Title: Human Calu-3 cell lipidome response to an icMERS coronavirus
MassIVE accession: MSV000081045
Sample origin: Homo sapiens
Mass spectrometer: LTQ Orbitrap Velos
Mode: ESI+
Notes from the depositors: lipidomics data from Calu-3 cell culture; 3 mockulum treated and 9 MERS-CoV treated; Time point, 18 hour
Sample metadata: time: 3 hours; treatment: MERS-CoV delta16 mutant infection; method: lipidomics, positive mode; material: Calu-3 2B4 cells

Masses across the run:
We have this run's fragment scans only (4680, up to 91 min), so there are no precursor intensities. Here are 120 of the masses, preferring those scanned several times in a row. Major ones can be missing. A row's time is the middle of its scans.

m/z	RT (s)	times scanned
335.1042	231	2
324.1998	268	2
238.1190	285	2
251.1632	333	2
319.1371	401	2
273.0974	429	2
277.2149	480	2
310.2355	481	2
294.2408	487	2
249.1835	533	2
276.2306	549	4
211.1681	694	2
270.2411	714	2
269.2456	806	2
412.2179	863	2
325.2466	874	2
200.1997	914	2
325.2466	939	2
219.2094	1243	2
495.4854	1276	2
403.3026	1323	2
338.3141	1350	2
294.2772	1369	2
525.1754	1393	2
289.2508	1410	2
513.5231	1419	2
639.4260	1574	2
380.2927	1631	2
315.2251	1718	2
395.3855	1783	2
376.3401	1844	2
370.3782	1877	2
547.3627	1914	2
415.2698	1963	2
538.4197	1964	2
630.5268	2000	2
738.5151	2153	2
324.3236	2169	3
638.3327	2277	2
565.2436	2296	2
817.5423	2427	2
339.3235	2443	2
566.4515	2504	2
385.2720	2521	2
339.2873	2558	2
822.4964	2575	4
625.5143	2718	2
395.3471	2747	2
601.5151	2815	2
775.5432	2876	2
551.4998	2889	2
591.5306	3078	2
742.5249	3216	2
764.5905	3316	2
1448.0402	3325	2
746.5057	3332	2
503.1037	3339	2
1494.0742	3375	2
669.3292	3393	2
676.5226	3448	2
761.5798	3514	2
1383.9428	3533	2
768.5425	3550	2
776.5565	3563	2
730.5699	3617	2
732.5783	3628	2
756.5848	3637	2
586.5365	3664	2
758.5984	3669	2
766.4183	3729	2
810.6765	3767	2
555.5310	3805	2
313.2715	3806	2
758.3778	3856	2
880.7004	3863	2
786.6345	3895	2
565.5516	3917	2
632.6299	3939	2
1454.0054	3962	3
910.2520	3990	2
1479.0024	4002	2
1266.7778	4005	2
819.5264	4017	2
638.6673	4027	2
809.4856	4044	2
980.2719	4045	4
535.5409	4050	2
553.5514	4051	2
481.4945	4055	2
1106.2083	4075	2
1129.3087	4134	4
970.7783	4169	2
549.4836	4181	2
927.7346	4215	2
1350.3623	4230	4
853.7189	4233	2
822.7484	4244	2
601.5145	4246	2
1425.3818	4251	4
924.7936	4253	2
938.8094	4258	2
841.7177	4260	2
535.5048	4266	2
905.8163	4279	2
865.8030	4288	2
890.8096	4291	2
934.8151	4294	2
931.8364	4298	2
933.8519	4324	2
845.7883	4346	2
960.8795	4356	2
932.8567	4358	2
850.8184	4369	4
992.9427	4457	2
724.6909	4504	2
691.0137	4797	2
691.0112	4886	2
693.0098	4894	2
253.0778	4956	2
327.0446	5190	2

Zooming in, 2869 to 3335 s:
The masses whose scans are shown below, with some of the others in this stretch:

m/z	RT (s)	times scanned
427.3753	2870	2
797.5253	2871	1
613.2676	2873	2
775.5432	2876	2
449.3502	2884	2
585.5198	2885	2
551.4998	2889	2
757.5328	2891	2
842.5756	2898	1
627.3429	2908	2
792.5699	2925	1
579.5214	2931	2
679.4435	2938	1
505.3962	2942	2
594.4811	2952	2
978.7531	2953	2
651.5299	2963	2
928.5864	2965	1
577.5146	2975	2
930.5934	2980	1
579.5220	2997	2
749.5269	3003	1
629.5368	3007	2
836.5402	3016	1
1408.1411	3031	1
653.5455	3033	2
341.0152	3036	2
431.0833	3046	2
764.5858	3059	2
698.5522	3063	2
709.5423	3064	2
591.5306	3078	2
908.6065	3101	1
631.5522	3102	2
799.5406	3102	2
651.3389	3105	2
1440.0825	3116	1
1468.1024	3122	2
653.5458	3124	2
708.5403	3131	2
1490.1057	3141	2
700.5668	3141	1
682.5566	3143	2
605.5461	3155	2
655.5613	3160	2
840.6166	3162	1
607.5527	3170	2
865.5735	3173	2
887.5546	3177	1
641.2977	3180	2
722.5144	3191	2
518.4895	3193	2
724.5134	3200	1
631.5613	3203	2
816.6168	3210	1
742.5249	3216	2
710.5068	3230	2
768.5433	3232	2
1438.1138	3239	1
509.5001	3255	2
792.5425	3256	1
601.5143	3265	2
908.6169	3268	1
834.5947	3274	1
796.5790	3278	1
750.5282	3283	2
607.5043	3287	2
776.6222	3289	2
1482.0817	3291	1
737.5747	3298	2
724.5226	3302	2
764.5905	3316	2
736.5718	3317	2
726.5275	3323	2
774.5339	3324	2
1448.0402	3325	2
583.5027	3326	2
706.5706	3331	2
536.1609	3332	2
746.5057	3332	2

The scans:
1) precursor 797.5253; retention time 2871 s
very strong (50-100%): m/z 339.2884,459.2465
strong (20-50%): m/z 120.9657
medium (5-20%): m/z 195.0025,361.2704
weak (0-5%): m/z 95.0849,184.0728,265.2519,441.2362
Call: Ion formula probably C42H79NaO10P+.
Peaks: 195.0025: C3H9NaO6P+; 339.2884: C21H39O3+; 361.2704: C21H38NaO3+; 459.2465: C21H41NaO7P+

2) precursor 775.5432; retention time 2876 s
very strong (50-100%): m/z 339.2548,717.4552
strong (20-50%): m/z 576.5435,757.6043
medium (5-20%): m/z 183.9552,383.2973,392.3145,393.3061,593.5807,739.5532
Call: Ion formula probably C42H80O10P+. This scan alone may not settle the call.

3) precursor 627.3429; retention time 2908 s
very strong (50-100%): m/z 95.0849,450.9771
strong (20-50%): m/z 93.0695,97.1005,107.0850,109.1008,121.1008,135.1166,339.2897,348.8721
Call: By mass alone: 135.1166 C10H15+, 121.1008 C9H13+, 109.1008 C8H13+, 107.0850 C8H11+, 97.1005 C7H13+, 95.0849 C7H11+, 93.0695 C7H9+. No formula scored well. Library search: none.

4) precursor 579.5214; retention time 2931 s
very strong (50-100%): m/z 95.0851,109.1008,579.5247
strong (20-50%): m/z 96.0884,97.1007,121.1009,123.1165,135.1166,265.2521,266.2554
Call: By mass alone: 135.1166 C10H15+, 123.1165 C9H15+, 121.1009 C9H13+, 109.1008 C8H13+, 97.1007 C7H13+, 95.0851 C7H11+. No formula scored well. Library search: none.

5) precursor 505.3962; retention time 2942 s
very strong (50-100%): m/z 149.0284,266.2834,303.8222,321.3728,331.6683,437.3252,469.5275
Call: Reads as siloxane background ion. This scan alone may not settle the call. Estimated probability 0.93.

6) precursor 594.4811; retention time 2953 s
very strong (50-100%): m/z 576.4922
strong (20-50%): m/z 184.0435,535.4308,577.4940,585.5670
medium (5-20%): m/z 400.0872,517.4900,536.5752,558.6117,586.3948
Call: Composition C32H69NO6P+; not identified further. This scan alone may not settle the call.

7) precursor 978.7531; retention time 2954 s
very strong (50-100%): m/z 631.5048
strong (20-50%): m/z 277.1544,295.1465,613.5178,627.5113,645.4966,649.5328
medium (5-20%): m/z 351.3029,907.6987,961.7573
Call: Ion formula probably C57H104NO11+. This scan alone may not settle the call.

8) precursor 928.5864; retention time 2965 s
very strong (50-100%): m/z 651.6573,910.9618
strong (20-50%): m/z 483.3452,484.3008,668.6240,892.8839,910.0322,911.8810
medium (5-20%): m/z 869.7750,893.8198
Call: Ion formula probably C49H87NO13P+. This scan alone may not settle the call.

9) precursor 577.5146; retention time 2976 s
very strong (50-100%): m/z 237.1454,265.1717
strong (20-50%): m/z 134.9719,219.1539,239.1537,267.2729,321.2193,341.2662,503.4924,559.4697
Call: Composition C37H69O4+; not identified further. This scan alone may not settle the call.

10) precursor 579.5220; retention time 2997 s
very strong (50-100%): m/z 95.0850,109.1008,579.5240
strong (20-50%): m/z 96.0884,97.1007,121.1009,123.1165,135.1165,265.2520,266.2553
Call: By mass alone: 135.1165 C10H15+, 123.1165 C9H15+, 121.1009 C9H13+, 109.1008 C8H13+, 97.1007 C7H13+, 95.0850 C7H11+. No formula scored well. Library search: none.

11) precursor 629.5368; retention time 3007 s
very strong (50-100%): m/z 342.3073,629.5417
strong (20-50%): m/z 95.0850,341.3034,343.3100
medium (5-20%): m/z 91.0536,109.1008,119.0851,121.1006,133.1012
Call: Ion formula probably C41H71O4+. The selected precursor is its M+2 isotope peak. Estimated probability 0.51.

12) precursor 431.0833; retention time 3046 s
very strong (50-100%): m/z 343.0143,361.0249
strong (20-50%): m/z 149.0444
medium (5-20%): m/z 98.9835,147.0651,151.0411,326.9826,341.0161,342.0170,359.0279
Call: Reads as metal adduct ion. Estimated probability 0.54.

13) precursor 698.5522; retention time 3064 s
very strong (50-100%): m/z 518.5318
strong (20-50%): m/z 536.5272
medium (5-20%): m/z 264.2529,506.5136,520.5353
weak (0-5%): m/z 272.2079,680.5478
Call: Composition C40H76NO8+; not identified further. This scan alone may not settle the call.

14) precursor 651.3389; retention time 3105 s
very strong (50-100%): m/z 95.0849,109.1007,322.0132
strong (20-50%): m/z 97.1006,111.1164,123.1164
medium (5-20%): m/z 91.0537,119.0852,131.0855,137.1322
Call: By mass alone: 137.1322 C10H17+, 131.0855 C10H11+, 123.1164 C9H15+, 119.0852 C9H11+, 111.1164 C8H15+, 109.1007 C8H13+, 97.1006 C7H13+, 95.0849 C7H11+, 91.0537 C7H7+. Tentative formulas, best first: C40H47N2O6+, score 0.13. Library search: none.

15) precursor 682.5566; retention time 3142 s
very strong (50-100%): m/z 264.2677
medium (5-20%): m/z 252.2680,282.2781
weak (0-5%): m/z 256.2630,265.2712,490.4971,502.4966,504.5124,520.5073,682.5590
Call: Likely the lipid HexCer 34:1;O2 (C40H77NO8, [M+H-H2O]+). Estimated probability 0.81.
Peaks: 252.2680: C17H34N+; 264.2677: C18H34N+; 282.2781: C18H36NO+; 504.5124: C34H66NO+; 520.5073: C34H66NO2+; 682.5590: C40H76NO7+ (precursor)

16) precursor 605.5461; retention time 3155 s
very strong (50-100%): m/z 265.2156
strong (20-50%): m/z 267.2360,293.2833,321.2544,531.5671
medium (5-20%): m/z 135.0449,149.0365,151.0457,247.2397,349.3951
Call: Ion formula probably C39H73O4+.

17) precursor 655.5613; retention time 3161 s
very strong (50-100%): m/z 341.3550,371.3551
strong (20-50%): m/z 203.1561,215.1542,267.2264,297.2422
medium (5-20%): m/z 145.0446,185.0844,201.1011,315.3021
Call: Composition C43H75O4+; not identified further. This scan alone may not settle the call.

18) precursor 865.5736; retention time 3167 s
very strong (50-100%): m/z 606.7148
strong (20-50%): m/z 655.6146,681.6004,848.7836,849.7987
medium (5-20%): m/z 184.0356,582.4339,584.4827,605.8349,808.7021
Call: Ion formula probably C45H86O13P+. Another ion of the same compound would help confirm this. Some main peaks are unassigned, so the spectrum may be mixed.

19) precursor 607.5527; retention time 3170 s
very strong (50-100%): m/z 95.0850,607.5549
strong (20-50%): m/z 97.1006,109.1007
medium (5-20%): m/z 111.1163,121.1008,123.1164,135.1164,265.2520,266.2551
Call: By mass alone: 135.1164 C10H15+, 123.1164 C9H15+, 121.1008 C9H13+, 111.1163 C8H15+, 109.1007 C8H13+, 97.1006 C7H13+, 95.0850 C7H11+. Tentative formulas, best first: C41H71N2O+, score 0.23. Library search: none.

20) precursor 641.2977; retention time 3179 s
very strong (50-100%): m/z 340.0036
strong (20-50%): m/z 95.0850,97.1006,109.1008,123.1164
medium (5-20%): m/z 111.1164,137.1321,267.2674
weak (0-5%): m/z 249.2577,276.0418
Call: By mass alone: 137.1321 C10H17+, 123.1164 C9H15+, 111.1164 C8H15+, 109.1008 C8H13+, 97.1006 C7H13+, 95.0850 C7H11+. No formula scored well. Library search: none.

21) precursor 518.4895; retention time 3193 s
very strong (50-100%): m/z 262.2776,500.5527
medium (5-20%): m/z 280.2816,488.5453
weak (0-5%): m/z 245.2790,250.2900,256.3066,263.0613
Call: Composition C34H64NO2+; not identified further. This scan alone may not settle the call. Some main peaks are unassigned, so the spectrum may be mixed.

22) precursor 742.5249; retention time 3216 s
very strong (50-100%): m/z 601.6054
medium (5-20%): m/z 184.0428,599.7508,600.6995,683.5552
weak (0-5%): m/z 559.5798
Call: Ion formula probably C41H75NO8P+. The selected precursor is its M+2 isotope peak.

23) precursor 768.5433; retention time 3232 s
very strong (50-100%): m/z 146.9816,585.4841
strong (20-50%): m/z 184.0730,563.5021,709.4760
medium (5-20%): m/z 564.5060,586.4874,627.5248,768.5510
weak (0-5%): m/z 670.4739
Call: Ion formula probably C41H80NNaO8P+. Estimated probability 0.74. Class: Glycerophospholipids.
Peaks: 146.9816: C2H5NaO4P+; 709.4760: C38H71NaO8P+ (C3H9N lost); 768.5510: C41H80NNaO8P+ (precursor)

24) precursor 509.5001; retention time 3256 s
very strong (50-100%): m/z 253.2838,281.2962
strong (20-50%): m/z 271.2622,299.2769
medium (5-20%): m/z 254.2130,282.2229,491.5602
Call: Composition C32H65N2O2+; not identified further. This scan alone may not settle the call. Some main peaks are unassigned, so the spectrum may be mixed.

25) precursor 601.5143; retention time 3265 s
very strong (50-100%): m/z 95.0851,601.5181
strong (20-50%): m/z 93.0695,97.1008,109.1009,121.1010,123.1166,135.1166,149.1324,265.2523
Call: Likely formula C39H70O5 ([M+H-H2O]+, ion C39H69O4+). Estimated probability 0.84.
Peaks: 93.0695: C7H9+; 95.0851: C7H11+; 97.1008: C7H13+; 109.1009: C8H13+; 121.1010: C9H13+; 123.1166: C9H15+; 135.1166: C10H15+; 149.1324: C11H17+; 265.2523: C18H33O+; 601.5181: C39H69O4+ (precursor)

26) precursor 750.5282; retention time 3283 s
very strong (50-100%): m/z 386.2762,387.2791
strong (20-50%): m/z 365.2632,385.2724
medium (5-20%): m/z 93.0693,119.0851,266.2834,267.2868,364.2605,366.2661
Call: By mass alone: 119.0851 C9H11+, 93.0693 C7H9+. No formula scored well. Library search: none.

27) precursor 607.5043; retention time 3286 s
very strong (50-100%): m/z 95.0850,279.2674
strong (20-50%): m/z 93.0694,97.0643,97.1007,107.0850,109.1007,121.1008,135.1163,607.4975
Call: Ion formula probably C41H67O3+.
Peaks: 93.0694: C7H9+; 95.0850: C7H11+; 97.0643: C6H9O+; 97.1007: C7H13+; 107.0850: C8H11+; 109.1007: C8H13+; 121.1008: C9H13+; 135.1163: C10H15+; 279.2674: C19H35O+

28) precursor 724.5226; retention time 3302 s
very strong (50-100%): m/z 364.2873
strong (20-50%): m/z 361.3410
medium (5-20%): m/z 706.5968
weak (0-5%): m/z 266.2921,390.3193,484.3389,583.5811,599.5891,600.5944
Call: A weak lead: PE 36:3, C41H76NO8P, [M+H-H2O]+. This scan alone may not settle the call. Estimated probability 0.67.

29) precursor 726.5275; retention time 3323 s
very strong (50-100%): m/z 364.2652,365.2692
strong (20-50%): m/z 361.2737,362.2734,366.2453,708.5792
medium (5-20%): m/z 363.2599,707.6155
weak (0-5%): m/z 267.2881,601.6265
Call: Ion formula probably C41H75NO7P+. The selected precursor is its M+2 isotope peak. Estimated probability 0.51.

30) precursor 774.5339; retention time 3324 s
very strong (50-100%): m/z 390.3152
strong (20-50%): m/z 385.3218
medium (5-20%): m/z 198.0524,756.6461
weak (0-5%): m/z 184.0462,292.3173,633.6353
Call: Ion formula probably C45H77NO7P+. Estimated probability 0.88. Class: Glycerophospholipids. This scan alone may not settle the call.
Peaks: 198.0524: C5H13NO5P+; 390.3152: C28H40N+

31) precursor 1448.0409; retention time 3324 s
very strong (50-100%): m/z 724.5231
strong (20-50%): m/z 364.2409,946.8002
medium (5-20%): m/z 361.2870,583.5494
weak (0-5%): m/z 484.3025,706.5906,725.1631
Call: Ion formula probably C82H149N2O14P2+. Another ion of the same compound would help confirm this. Some main peaks are unassigned, so the spectrum may be mixed.

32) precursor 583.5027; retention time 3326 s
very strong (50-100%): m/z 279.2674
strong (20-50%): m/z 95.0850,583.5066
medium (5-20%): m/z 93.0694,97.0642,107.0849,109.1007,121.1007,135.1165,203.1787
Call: Ion formula probably C39H67O3+. Estimated probability 0.51.
Peaks: 93.0694: C7H9+; 95.0850: C7H11+; 97.0642: C6H9O+; 107.0849: C8H11+; 109.1007: C8H13+; 121.1007: C9H13+; 135.1165: C10H15+; 203.1787: C15H23+; 279.2674: C19H35O+; 583.5066: C39H67O3+ (precursor)

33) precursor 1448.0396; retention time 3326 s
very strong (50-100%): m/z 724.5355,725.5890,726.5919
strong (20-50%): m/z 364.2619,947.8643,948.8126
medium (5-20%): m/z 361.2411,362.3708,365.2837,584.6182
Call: Composition C82H149N2O14P2+; not identified further. Another ion of the same compound would help confirm this. Some main peaks are unassigned, so the spectrum may be mixed.

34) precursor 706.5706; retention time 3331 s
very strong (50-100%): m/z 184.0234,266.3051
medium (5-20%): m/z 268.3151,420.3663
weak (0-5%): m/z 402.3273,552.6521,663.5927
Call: Ion formula probably C39H81NO7P+. This scan alone may not settle the call.

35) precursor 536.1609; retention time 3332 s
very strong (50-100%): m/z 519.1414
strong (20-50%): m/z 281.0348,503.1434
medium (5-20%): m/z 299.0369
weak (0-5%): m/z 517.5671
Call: Reads as siloxane background ion. This scan alone may not settle the call. Estimated probability 0.93.

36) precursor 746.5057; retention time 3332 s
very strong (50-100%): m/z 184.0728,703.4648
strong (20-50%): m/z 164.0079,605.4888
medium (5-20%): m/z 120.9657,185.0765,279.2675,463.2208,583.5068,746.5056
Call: Ion formula probably C41H74NNaO7P+. Estimated probability 0.72. Class: Glycerophospholipids.
Peaks: 164.0079: C2H8NNaO4P+; 279.2675: C19H35O+; 463.2208: C23H37NaO6P+; 605.4888: C39H66NaO3+; 703.4648: C39H69NaO7P+ (C2H5N lost); 746.5056: C41H74NNaO7P+ (precursor)

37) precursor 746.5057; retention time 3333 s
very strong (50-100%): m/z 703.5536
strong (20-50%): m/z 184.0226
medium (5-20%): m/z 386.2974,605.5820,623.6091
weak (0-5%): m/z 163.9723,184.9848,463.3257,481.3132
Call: Ion formula probably C41H74NNaO7P+. This scan alone may not settle the call. Some main peaks are unassigned, so the spectrum may be mixed.

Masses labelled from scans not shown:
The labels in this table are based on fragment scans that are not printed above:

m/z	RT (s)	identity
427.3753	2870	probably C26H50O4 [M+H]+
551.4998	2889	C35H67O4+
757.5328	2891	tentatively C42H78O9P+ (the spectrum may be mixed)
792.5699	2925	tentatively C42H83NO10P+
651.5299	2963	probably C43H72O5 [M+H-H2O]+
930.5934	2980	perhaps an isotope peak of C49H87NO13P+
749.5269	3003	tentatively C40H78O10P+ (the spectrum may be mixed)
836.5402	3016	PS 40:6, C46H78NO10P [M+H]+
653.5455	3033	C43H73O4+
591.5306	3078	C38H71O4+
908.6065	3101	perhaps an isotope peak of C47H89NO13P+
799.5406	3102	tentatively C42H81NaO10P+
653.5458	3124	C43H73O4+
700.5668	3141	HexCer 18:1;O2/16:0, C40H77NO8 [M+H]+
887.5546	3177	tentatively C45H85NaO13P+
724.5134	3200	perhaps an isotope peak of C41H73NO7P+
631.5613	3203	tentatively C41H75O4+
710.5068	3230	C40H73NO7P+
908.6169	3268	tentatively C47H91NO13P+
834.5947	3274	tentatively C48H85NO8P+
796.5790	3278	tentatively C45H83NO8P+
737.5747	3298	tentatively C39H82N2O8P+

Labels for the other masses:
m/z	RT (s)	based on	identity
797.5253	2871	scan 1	tentatively C42H79NaO10P+
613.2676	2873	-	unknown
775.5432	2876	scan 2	tentatively C42H80O10P+
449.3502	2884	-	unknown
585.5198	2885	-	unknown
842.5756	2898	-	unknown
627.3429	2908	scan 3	unknown
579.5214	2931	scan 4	unknown
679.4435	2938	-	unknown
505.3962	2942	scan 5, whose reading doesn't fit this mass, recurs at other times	unknown (perhaps background, or a peak's tail)
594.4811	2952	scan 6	probably C32H69NO6P+
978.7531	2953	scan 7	tentatively C57H104NO11+
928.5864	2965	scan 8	tentatively C49H87NO13P+
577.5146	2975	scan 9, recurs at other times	probably C37H69O4+ (perhaps background, or a peak's tail)
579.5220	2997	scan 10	unknown
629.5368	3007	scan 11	perhaps an isotope peak of C41H71O4+
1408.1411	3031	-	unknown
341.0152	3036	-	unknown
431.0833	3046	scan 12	probably a metal adduct ion
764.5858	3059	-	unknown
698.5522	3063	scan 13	probably C40H76NO8+
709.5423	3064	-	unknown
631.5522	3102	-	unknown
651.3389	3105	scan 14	unknown
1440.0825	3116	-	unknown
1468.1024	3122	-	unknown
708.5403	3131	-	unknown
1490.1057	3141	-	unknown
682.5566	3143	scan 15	likely HexCer 34:1;O2, C40H77NO8 [M+H-H2O]+
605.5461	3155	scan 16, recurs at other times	tentatively C39H73O4+ (perhaps background, or a peak's tail)
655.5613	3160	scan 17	probably C43H75O4+
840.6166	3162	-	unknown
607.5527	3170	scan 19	unknown
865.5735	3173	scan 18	tentatively C45H86O13P+ (the spectrum may be mixed)
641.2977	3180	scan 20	unknown
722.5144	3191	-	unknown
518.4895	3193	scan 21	probably C34H64NO2+ (the spectrum may be mixed)
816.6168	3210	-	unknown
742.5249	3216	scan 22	perhaps an isotope peak of C41H75NO8P+
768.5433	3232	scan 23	tentatively C41H80NNaO8P+
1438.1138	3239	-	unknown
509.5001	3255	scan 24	probably C32H65N2O2+ (the spectrum may be mixed)
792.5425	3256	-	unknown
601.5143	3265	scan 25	probably C39H70O5 [M+H-H2O]+
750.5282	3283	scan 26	unknown
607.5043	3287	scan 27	tentatively C41H67O3+
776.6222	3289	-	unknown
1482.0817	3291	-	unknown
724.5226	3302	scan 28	tentatively PE 36:3, C41H76NO8P [M+H-H2O]+
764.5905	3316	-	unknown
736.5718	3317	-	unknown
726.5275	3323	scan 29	perhaps an isotope peak of C41H75NO7P+
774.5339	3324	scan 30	tentatively C45H77NO7P+
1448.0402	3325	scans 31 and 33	tentatively C82H149N2O14P2+ (the spectrum may be mixed)
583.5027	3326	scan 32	tentatively C39H67O3+
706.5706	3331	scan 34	tentatively C39H81NO7P+
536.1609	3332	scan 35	probably a siloxane background ion
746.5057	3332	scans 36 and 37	tentatively C41H74NNaO7P+